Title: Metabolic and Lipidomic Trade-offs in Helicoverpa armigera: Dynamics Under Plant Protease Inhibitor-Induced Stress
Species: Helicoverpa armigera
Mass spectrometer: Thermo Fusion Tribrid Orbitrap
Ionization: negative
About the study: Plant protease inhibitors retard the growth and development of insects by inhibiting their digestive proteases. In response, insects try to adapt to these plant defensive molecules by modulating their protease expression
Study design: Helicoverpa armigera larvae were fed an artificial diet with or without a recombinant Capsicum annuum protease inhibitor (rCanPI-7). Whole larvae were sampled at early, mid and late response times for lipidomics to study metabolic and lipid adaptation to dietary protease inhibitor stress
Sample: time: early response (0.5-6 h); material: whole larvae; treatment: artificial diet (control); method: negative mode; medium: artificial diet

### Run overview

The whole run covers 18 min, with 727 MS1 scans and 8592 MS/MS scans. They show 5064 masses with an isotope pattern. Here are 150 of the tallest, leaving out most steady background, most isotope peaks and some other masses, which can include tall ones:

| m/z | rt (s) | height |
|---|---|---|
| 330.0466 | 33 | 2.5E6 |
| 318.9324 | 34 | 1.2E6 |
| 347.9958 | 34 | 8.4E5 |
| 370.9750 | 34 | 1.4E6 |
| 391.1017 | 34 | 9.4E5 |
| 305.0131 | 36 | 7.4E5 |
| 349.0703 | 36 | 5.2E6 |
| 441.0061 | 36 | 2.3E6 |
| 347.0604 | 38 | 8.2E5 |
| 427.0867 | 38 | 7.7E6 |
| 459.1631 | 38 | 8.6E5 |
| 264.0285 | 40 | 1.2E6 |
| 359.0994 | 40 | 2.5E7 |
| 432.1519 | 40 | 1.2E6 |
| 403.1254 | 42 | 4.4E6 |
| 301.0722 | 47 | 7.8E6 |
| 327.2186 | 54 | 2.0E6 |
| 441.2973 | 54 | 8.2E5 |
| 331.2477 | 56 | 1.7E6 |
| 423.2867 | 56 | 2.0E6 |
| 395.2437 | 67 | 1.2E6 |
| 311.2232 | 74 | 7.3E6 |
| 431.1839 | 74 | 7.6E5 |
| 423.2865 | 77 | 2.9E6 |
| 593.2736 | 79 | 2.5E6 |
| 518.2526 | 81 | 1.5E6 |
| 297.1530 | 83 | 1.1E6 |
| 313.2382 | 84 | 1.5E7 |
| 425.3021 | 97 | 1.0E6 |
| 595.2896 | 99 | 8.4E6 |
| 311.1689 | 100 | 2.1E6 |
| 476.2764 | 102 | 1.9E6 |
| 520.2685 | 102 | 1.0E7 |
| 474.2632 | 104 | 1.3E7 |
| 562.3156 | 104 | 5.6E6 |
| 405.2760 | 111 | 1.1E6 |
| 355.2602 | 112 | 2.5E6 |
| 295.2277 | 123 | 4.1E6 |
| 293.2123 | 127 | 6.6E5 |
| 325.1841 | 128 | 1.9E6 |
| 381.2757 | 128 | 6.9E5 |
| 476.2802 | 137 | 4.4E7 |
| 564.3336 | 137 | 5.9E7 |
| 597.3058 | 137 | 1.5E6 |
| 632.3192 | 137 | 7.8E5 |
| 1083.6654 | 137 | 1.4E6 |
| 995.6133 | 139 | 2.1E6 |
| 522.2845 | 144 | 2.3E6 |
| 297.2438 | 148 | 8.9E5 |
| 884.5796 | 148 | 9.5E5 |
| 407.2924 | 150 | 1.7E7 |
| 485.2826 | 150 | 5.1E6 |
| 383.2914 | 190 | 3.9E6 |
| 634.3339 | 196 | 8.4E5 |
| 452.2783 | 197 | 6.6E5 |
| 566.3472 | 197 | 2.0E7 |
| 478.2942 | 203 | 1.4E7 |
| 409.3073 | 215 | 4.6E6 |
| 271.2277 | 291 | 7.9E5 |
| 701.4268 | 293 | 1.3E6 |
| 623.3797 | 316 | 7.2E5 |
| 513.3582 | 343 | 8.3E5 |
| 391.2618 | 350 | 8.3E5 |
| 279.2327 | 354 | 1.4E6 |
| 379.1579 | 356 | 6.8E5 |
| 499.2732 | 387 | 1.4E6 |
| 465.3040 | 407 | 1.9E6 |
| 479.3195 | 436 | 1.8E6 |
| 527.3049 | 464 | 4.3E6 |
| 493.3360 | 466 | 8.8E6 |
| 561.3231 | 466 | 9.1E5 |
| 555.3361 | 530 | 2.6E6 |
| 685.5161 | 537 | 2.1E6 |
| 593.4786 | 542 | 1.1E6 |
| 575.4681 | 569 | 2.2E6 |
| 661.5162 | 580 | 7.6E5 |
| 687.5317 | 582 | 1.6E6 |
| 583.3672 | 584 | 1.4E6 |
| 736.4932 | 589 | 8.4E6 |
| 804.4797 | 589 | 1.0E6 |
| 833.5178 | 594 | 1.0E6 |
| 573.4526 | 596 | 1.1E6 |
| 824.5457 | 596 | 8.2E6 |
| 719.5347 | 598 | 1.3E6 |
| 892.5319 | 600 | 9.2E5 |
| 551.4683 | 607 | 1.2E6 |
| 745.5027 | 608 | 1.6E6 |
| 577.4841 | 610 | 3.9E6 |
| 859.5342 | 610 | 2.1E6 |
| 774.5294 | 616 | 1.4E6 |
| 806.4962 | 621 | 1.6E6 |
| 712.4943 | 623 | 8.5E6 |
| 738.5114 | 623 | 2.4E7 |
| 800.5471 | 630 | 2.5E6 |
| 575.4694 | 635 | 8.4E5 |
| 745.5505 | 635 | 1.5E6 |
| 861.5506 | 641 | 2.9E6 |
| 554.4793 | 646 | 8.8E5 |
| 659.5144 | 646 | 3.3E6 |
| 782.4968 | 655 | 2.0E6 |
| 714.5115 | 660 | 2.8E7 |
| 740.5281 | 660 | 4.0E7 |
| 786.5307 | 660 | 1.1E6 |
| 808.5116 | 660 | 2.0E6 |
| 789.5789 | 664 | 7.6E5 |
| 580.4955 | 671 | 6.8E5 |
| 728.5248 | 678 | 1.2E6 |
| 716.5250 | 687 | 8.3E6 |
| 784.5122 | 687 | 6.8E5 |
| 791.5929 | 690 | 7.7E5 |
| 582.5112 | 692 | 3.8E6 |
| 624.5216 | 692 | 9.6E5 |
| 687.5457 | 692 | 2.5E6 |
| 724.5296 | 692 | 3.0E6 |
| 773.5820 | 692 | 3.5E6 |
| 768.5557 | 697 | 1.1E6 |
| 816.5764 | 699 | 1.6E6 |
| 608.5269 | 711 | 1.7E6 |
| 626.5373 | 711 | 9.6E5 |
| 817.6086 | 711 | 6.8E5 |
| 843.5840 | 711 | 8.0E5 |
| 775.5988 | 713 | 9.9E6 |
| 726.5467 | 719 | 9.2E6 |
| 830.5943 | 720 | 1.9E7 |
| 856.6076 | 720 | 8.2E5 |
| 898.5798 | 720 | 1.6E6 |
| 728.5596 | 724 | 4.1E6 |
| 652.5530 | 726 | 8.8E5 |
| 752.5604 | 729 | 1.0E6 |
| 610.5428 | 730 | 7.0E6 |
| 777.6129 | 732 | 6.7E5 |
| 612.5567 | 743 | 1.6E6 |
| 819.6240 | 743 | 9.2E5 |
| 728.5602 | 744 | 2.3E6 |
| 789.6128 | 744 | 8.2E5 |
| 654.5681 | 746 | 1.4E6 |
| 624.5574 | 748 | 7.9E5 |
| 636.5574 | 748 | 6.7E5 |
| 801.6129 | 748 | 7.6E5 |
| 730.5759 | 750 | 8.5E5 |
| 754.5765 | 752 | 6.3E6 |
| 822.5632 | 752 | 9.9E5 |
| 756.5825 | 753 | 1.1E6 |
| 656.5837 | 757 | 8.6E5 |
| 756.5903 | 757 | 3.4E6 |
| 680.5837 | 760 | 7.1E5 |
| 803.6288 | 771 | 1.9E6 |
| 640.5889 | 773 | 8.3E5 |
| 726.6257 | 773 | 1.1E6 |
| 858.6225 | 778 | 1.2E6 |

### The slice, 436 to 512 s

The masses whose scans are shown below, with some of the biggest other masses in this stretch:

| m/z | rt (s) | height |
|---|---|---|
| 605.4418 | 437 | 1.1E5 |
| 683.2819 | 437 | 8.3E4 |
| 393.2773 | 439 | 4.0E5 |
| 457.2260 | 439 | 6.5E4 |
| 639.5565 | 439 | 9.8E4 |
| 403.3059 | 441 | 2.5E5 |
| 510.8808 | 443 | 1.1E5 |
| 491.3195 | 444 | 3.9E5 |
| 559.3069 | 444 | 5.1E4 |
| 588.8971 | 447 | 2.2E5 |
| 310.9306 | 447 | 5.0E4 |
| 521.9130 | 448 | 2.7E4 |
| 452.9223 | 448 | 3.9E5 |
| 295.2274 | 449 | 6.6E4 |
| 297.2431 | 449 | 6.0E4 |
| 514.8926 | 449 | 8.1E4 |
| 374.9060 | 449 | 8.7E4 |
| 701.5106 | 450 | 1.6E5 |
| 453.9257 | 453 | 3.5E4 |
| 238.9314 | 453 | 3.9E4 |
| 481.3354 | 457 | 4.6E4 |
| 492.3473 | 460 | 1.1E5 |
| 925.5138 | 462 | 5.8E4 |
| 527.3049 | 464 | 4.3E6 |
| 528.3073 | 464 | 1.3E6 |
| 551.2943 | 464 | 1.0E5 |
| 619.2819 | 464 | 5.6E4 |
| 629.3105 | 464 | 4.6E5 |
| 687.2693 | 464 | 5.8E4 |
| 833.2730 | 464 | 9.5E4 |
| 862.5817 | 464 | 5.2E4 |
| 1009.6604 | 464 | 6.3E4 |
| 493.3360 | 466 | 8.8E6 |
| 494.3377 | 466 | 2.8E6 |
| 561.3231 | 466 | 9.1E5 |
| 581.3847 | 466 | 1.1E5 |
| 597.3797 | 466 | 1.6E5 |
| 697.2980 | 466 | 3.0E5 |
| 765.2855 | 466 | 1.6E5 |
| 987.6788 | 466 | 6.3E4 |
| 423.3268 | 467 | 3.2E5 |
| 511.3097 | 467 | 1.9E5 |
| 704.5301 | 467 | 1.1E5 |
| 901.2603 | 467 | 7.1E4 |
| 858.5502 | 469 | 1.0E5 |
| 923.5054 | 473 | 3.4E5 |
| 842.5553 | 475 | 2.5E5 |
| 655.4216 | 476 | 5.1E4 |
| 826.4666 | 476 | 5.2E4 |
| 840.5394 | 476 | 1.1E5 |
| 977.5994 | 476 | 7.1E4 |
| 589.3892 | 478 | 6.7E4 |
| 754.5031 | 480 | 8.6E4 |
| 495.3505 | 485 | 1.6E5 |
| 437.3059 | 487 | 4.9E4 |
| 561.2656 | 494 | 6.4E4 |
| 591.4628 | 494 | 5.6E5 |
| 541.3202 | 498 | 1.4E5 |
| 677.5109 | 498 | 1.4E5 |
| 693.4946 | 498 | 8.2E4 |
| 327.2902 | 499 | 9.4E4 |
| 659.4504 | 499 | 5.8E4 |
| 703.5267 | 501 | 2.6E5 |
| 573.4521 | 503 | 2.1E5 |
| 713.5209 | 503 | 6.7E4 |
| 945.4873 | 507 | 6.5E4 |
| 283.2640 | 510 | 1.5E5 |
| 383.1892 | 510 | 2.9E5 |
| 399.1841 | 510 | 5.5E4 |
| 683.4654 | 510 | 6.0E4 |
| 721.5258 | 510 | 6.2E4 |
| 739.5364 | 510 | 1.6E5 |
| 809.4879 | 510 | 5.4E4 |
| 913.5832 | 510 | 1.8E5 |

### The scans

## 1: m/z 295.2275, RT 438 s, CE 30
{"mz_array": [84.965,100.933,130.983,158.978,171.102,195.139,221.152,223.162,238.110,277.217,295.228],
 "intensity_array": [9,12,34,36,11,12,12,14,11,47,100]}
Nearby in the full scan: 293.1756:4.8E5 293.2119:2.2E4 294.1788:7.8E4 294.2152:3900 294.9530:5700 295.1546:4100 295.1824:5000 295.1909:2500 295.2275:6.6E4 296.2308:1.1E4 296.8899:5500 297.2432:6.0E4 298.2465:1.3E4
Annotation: Composition C18H31O3-; not identified further.

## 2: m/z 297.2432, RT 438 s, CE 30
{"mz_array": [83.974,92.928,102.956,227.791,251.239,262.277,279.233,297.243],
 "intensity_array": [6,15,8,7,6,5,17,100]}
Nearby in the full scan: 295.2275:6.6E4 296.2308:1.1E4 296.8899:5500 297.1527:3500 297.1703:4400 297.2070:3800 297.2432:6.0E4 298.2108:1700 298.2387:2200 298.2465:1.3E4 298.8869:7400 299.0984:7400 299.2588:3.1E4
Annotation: Ion formula probably C18H33O3-.

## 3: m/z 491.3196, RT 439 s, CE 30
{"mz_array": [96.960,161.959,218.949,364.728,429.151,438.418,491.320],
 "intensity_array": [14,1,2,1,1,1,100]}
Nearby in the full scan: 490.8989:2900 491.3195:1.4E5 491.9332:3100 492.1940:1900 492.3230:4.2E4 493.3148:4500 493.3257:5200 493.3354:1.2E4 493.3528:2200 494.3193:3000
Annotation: Likely CCC(C=CC(C)C1CCC2C3CC=C4CC(OS(=O)(=O)O)CCC4(C)C3CCC12C)C(C)C or a close isomer (C29H48O4S, [M-H]-). Likely class: Steroids and steroid derivatives.
Ranked candidates for C29H48O4S [M-H]-:
- CCC(C=CC(C)C1CCC2C3CC=C4CC(OS(=O)(=O)O)CCC4(C)C3CCC12C)C(C)C: 0.28
- Hymenosulfate, CC(=CC(C)C1CCC2C3CC=C4CC(OS(=O)(=O)O)CCC4(C)C3CCC12C)C(C)C(C)C: 0.11
- C=C(C)C(C)C(C)CC(C)C1CCC2C3CC=C4CC(OS(=O)(=O)O)CCC4(C)C3CCC12C: 0.09
- CC(C)C(CCC(C)C1CCC2C3CC=C4C5CC5(C)CCC4(C)C3CCC12C)OS(=O)(=O)O: 0.05
- C=C(C)C(C)C=CC(C)C1CCC2(C)C3CCC4CC(OS(=O)(=O)O)CCC4(C)C3CCC12C: 0.03
- other: 0.44
Peak assignments:
- 491.320 C29H47O4S- precursor
- 96.960 HO4S-

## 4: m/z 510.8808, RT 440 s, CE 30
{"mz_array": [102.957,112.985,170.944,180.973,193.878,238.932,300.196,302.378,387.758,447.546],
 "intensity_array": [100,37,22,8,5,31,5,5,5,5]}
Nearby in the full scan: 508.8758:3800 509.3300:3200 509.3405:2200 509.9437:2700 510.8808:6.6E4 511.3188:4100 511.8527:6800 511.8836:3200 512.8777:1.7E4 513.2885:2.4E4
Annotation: Likely inorganic or metal-containing ion.

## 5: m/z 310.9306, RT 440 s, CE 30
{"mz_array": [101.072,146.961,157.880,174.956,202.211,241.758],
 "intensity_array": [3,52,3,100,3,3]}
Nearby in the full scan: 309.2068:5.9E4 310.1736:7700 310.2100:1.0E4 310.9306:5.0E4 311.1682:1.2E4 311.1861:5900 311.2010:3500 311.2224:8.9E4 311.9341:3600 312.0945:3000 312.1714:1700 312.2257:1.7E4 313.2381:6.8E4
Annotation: Likely inorganic or metal-containing ion. The spectrum may be mixed.

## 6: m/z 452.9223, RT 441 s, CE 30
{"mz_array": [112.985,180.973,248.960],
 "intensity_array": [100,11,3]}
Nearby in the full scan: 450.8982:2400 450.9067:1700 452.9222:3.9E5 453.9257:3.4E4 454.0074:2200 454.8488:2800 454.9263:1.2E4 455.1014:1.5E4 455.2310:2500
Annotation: Likely salt cluster ion: C7H7O14Na6-.

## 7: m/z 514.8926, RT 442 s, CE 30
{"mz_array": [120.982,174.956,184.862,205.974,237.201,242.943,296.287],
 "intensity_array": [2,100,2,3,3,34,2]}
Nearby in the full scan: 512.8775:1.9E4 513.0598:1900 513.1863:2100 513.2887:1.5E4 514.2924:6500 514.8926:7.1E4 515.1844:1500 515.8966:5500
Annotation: Likely inorganic or metal-containing ion.

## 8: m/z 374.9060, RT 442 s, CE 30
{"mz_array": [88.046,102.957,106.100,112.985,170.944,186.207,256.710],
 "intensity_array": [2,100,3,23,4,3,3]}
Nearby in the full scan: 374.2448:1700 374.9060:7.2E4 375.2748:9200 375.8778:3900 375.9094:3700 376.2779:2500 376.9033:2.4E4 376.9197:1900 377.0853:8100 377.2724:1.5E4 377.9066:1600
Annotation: Likely salt cluster ion: C5H5O10ClNa5-.

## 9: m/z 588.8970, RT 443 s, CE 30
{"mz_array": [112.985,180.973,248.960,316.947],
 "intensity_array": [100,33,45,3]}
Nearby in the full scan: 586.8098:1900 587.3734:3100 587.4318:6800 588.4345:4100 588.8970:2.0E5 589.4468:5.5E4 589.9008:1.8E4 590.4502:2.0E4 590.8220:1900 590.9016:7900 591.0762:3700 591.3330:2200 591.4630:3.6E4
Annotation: Likely inorganic or metal-containing ion.

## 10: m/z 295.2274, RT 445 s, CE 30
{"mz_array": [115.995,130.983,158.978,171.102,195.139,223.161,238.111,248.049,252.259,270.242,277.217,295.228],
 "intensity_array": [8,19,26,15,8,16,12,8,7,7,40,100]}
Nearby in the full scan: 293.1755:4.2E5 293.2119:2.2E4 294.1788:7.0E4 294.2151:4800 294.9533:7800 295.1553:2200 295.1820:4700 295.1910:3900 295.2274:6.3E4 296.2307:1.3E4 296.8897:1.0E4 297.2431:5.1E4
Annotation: Composition C18H31O3-; not identified further.

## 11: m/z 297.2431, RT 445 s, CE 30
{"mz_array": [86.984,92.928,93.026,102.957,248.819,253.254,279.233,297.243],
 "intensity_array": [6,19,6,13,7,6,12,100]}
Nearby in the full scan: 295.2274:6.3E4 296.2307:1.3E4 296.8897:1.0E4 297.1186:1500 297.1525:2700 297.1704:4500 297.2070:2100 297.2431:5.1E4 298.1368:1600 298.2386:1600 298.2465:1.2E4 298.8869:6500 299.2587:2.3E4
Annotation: Ion formula probably C18H33O3-.

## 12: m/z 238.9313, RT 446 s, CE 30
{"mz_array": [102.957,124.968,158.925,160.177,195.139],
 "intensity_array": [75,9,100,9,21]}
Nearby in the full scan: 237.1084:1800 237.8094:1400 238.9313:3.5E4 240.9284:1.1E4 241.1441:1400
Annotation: Likely inorganic or metal-containing ion. This scan alone may not settle the call.

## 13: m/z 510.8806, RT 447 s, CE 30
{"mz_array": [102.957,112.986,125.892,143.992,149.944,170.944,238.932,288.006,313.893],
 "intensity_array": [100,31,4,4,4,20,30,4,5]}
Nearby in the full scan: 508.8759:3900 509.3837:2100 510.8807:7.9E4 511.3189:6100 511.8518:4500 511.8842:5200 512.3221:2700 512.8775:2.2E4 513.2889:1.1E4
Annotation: Likely inorganic or metal-containing ion.

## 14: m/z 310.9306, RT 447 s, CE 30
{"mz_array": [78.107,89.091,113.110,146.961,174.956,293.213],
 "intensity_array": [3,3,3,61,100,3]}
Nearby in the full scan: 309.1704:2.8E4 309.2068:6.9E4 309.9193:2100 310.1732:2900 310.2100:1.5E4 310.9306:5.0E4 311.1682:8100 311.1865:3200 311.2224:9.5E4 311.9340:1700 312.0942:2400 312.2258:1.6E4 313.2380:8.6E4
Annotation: Likely inorganic or metal-containing ion. The spectrum may be mixed.

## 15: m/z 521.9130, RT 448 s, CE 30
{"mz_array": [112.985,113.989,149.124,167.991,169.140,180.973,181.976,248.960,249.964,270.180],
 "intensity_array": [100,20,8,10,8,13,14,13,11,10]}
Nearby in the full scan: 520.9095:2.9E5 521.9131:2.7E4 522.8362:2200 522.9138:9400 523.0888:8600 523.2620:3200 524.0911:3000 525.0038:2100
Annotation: Likely inorganic or metal-containing ion.

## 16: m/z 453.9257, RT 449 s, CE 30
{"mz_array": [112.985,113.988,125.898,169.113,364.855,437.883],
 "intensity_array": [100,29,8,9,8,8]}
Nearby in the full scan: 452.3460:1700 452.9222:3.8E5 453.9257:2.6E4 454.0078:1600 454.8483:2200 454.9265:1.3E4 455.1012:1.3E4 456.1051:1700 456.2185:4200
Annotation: Likely inorganic or metal-containing ion.

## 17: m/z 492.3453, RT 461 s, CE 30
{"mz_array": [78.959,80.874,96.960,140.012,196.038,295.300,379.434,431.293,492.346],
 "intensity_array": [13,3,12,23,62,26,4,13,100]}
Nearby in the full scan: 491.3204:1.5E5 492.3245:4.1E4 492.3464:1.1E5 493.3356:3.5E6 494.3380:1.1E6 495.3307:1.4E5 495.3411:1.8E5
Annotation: Composition C25H51NO6P-; not identified further. Likely class: Glycerophospholipids.
Peak assignments:
- 492.346 C25H51NO6P- precursor
- 431.293 C23H44O5P-
- 295.300 C20H39O-
- 196.038 C5H11NO5P-
- 140.012 C2H7NO4P-
- 78.959 O3P-

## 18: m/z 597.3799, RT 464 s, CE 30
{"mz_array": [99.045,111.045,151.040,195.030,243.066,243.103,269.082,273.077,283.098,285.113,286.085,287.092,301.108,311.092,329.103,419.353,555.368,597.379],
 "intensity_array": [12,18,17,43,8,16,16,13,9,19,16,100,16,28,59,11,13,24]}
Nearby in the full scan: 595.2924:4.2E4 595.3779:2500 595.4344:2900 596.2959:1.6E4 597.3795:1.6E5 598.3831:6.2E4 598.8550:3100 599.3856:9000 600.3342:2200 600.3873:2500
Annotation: Ion formula probably C36H53O7-.
Peak assignments:
- 597.379 C36H53O7- precursor
- 555.368 C34H51O6-
- 419.353 C27H47O3-
- 329.103 C18H17O6-
- 311.092 C18H15O5-
- 301.108 C17H17O5-
- 287.092 C16H15O5-
- 286.085 C16H14O5-•
- 285.113 C17H17O4-
- 283.098 C17H15O4-
- 273.077 C15H13O5-
- 269.082 C16H13O4-
- 243.103 C15H15O3-
- 243.066 C14H11O4-
- 195.030 C9H7O5-
- 151.040 C8H7O3-
- 111.045 C6H7O2-
- 99.045 C5H7O2-

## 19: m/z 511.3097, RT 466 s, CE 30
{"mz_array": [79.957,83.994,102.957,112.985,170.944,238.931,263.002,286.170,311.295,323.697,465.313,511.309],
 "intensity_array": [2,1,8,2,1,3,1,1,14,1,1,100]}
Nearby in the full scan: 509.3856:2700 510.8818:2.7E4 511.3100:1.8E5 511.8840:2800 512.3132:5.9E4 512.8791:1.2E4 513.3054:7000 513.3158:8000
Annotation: Composition C28H47O6S-; not identified further. Likely class: Steroids and steroid derivatives. This ion alone may not settle the call.
Peak assignments:
- 511.309 C28H47O6S- precursor
- 311.295 C20H39O2-

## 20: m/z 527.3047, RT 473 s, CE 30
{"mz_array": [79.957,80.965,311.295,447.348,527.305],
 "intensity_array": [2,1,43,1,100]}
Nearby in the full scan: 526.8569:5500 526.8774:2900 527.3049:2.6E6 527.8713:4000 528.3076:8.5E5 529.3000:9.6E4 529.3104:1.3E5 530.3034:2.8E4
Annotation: Composition C28H47O7S-; not identified further.
Peak assignments:
- 527.305 C28H47O7S- precursor
- 311.295 C20H39O2-

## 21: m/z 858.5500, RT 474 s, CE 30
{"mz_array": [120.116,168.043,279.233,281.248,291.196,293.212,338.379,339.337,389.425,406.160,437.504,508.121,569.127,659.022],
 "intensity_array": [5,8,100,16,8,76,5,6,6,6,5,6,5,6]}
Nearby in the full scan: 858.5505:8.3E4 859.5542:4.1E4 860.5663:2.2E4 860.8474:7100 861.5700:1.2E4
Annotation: Ion formula probably C45H81NO12P-. This scan alone may not settle the call.
Peak assignments:
- 338.379 C23H48N-
- 293.212 C18H29O3-
- 291.196 C18H27O3-
- 281.248 C18H33O2-
- 279.233 C18H31O2-
- 168.043 C4H11NO4P-

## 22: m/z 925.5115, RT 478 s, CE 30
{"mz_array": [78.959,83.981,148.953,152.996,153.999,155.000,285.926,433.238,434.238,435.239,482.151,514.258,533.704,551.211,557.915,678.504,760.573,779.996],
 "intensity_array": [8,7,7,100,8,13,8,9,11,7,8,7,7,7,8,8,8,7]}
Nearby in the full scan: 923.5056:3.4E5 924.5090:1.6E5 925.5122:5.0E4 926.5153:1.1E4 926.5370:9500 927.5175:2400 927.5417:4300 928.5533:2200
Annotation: DLCL 36:4, CCCCCC=CC=CCCCCCCCCC(=O)OCC(O)COP(=O)(O)OCC(O)COP(=O)(O)OCC(O)COC(=O)CCCCCCCCC=CC=CCCCCC or a close isomer (C45H82O15P2, [M-H]-). Likely class: Glycerophospholipids. What was isolated is the M+2 isotope of that ion.

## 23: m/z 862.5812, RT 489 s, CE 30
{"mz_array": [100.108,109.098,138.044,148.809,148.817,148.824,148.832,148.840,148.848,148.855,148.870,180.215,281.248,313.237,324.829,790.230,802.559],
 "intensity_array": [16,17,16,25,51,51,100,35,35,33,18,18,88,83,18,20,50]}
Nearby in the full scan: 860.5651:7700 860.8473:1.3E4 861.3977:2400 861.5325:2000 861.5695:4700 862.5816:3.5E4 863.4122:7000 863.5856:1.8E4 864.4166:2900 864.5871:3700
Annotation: Composition C45H85NO12P-; not identified further. Some main peaks are unassigned, so the spectrum may be mixed.

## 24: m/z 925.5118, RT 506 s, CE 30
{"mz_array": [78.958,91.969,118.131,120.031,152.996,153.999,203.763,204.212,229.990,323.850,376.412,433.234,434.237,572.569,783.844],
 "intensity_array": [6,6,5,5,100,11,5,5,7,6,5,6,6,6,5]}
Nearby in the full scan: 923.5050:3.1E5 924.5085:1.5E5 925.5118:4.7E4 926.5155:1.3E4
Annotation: DLCL 36:4, CCCCCC=CC=CCCCCCCCCC(=O)OCC(O)COP(=O)(O)OCC(O)COP(=O)(O)OCC(O)COC(=O)CCCCCCCCC=CC=CCCCCC or a close isomer (C45H82O15P2, [M-H]-). Likely class: Glycerophospholipids. What was isolated is the M+2 isotope of that ion.

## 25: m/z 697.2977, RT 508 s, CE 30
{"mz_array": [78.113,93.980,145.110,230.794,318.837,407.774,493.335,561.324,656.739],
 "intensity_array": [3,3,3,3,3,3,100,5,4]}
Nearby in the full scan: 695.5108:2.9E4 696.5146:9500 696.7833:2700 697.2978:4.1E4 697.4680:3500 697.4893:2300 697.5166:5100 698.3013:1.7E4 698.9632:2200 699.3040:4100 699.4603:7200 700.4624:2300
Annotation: Formula candidates: C36H45N2O12- 0.17.

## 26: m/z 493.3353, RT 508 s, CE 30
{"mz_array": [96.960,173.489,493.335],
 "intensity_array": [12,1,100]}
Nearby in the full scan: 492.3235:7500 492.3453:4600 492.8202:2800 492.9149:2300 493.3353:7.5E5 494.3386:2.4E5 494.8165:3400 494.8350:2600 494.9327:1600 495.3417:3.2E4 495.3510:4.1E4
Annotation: Ion C29H49O4S-, likely [M-H]- of C29H50O4S; structure open. Likely class: Steroids and steroid derivatives. This scan alone may not settle the call.
Ranked candidates for C29H50O4S [M-H]-:
- CCC(CCC(C)C1CCC2C3=CCC4CC(OS(=O)(=O)O)CCC4(C)C3CCC21C)C(C)C: 0.17
- CC(C)CCCC(C)C1CCC2(C)C3CC=C4CC(OS(=O)(=O)O)CCC4(C)C3(C)CCC12C: 0.03
- other: 0.80
Peak assignments:
- 493.335 C29H49O4S- precursor
- 96.960 HO4S-

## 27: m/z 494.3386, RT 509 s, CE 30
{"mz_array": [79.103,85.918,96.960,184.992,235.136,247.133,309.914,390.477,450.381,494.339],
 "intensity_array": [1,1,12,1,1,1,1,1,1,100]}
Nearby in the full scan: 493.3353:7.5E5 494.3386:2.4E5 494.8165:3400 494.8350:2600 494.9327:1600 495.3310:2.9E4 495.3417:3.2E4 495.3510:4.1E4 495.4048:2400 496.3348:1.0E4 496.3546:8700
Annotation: Likely beta-Sitosteryl sulfate, CCC(CCC(C)C1CCC2C3CC=C4CC(OS(=O)(=O)O)CCC4(C)C3CCC12C)C(C)C or a close isomer (C29H50O4S, [M-H]-). Likely class: Steroids and steroid derivatives. What was isolated is the M+1 isotope of that ion.

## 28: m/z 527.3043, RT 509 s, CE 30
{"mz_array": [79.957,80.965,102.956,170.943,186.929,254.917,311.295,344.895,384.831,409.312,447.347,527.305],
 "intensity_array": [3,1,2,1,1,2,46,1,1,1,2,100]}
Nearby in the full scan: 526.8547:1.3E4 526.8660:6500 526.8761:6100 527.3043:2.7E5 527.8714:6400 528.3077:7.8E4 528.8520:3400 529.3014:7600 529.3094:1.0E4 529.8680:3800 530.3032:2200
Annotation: Ion C28H47O7S-, likely [M-H]- of C28H48O7S; structure open.
Peak assignments:
- 527.305 C28H47O7S- precursor
- 447.347 C28H47O4-
- 311.295 C20H39O2-

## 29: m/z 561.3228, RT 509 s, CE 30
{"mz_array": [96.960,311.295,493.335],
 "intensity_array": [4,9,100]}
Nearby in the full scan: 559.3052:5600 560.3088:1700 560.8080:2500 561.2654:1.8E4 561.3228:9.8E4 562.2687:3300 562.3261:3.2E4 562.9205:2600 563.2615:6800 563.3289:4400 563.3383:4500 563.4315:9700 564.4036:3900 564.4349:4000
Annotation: Appears at about the same time as scan 26, and together they fit one molecule, C29H50O4S, as [M-H]- there and [M-H+HCOONa]- here. That would make the ion C30H50NaO6S-.
Peak assignments:
- 311.295 C20H39O2-

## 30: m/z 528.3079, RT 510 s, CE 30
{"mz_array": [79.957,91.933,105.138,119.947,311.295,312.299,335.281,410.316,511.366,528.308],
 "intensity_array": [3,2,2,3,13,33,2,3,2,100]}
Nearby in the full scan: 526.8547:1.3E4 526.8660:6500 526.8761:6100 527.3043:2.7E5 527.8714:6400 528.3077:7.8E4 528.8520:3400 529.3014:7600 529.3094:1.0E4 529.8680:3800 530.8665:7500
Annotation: Ion formula probably C28H47O7S-. What was isolated is the M+1 isotope of that ion.

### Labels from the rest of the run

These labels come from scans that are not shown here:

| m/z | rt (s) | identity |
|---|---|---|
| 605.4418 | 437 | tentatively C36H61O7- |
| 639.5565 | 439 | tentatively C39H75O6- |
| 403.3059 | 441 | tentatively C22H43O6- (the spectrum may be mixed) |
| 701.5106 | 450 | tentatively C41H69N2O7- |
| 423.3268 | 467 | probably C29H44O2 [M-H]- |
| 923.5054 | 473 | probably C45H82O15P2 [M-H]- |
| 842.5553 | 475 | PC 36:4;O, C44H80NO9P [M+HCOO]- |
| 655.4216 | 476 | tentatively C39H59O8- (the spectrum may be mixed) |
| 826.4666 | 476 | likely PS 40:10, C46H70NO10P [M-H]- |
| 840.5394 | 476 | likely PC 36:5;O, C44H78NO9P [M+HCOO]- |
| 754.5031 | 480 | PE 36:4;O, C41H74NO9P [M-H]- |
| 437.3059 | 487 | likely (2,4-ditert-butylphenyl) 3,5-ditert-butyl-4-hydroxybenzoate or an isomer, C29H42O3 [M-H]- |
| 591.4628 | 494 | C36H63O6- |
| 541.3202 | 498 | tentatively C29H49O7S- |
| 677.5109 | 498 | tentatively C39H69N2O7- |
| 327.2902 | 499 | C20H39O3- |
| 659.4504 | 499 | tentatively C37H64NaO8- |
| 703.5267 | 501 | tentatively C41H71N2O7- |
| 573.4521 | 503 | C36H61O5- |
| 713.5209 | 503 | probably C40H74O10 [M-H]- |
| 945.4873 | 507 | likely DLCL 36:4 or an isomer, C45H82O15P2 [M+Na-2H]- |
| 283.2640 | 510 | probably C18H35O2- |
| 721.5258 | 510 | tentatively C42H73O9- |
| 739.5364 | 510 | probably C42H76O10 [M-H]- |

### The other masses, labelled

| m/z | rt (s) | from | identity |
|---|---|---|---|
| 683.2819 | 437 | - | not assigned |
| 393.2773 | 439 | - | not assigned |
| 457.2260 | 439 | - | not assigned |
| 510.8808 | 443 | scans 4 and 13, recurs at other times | probably an inorganic or metal-containing ion (perhaps background, or a peak's tail) |
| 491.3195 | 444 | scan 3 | likely CCC(C=CC(C)C1CCC2C3CC=C4CC(OS(=O)(=O)O)CCC4(C)C3CCC12C)C(C)C or an isomer, C29H48O4S [M-H]- |
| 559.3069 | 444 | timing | probably [M-H+HCOONa]- of the molecule that gives 491.3195 (C29H48O4S) |
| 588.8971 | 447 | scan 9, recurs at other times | probably an inorganic or metal-containing ion (perhaps background, or a peak's tail) |
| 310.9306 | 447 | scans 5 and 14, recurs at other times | probably an inorganic or metal-containing ion (perhaps background, or a peak's tail) |
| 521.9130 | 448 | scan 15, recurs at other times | probably an inorganic or metal-containing ion (perhaps background, or a peak's tail) |
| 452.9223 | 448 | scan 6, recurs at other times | probably a salt cluster ion (perhaps background, or a peak's tail) |
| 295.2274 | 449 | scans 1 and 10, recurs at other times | probably C18H31O3- (perhaps background, or a peak's tail) |
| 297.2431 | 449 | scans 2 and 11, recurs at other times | tentatively C18H33O3- (perhaps background, or a peak's tail) |
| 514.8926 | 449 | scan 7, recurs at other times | probably an inorganic or metal-containing ion (perhaps background, or a peak's tail) |
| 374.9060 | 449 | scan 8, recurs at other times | probably a salt cluster ion (perhaps background, or a peak's tail) |
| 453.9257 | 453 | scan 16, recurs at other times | probably an inorganic or metal-containing ion (perhaps background, or a peak's tail) |
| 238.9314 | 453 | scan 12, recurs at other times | probably an inorganic or metal-containing ion (perhaps background, or a peak's tail) |
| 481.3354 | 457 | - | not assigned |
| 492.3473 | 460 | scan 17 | C25H51NO6P- |
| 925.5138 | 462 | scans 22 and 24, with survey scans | probably an isotope peak of 923.5054 |
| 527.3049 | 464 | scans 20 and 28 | probably C28H48O7S [M-H]- |
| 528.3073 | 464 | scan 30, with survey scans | probably an isotope peak of 527.3049 |
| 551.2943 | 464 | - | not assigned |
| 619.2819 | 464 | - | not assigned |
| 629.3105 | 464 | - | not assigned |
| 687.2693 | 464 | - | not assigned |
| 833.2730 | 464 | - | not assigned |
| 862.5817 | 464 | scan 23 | probably C45H85NO12P- (the spectrum may be mixed) |
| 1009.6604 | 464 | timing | probably [2M+Na-2H]- of the molecule that gives 493.3360 (C29H50O4S) |
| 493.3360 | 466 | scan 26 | probably C29H50O4S [M-H]- |
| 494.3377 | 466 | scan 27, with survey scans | probably an isotope peak of 493.3360 |
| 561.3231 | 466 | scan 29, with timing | probably [M-H+HCOONa]- of the molecule that gives 493.3360 (C29H50O4S) |
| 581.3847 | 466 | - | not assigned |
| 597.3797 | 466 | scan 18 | tentatively C36H53O7- |
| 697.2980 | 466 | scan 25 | not assigned |
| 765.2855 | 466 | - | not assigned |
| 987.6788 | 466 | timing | probably [2M-H]- of the molecule that gives 493.3360 (C29H50O4S) |
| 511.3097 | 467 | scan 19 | probably C28H47O6S- |
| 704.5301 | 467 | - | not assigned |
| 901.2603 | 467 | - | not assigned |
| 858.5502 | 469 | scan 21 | tentatively C45H81NO12P- |
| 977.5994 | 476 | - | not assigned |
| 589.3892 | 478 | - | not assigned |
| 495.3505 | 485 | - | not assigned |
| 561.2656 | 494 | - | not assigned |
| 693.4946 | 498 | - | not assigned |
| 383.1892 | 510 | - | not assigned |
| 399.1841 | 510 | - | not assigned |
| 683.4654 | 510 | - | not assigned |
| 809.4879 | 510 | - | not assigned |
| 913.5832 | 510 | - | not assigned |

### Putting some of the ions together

- At 444 s, 2 masses probably come from one molecule, likely CCC(C=CC(C)C1CCC2C3CC=C4CC(OS(=O)(=O)O)CCC4(C)C3CCC12C)C(C)C or an isomer (C29H48O4S): 491.3195 [M-H]- and 559.3069 [M-H+HCOONa]-.
- At 466 s, 4 masses probably come from one molecule, C29H50O4S: 493.3360 [M-H]-, 561.3231 [M-H+HCOONa]-, 987.6788 [2M-H]- and 1009.6604 [2M+Na-2H]-.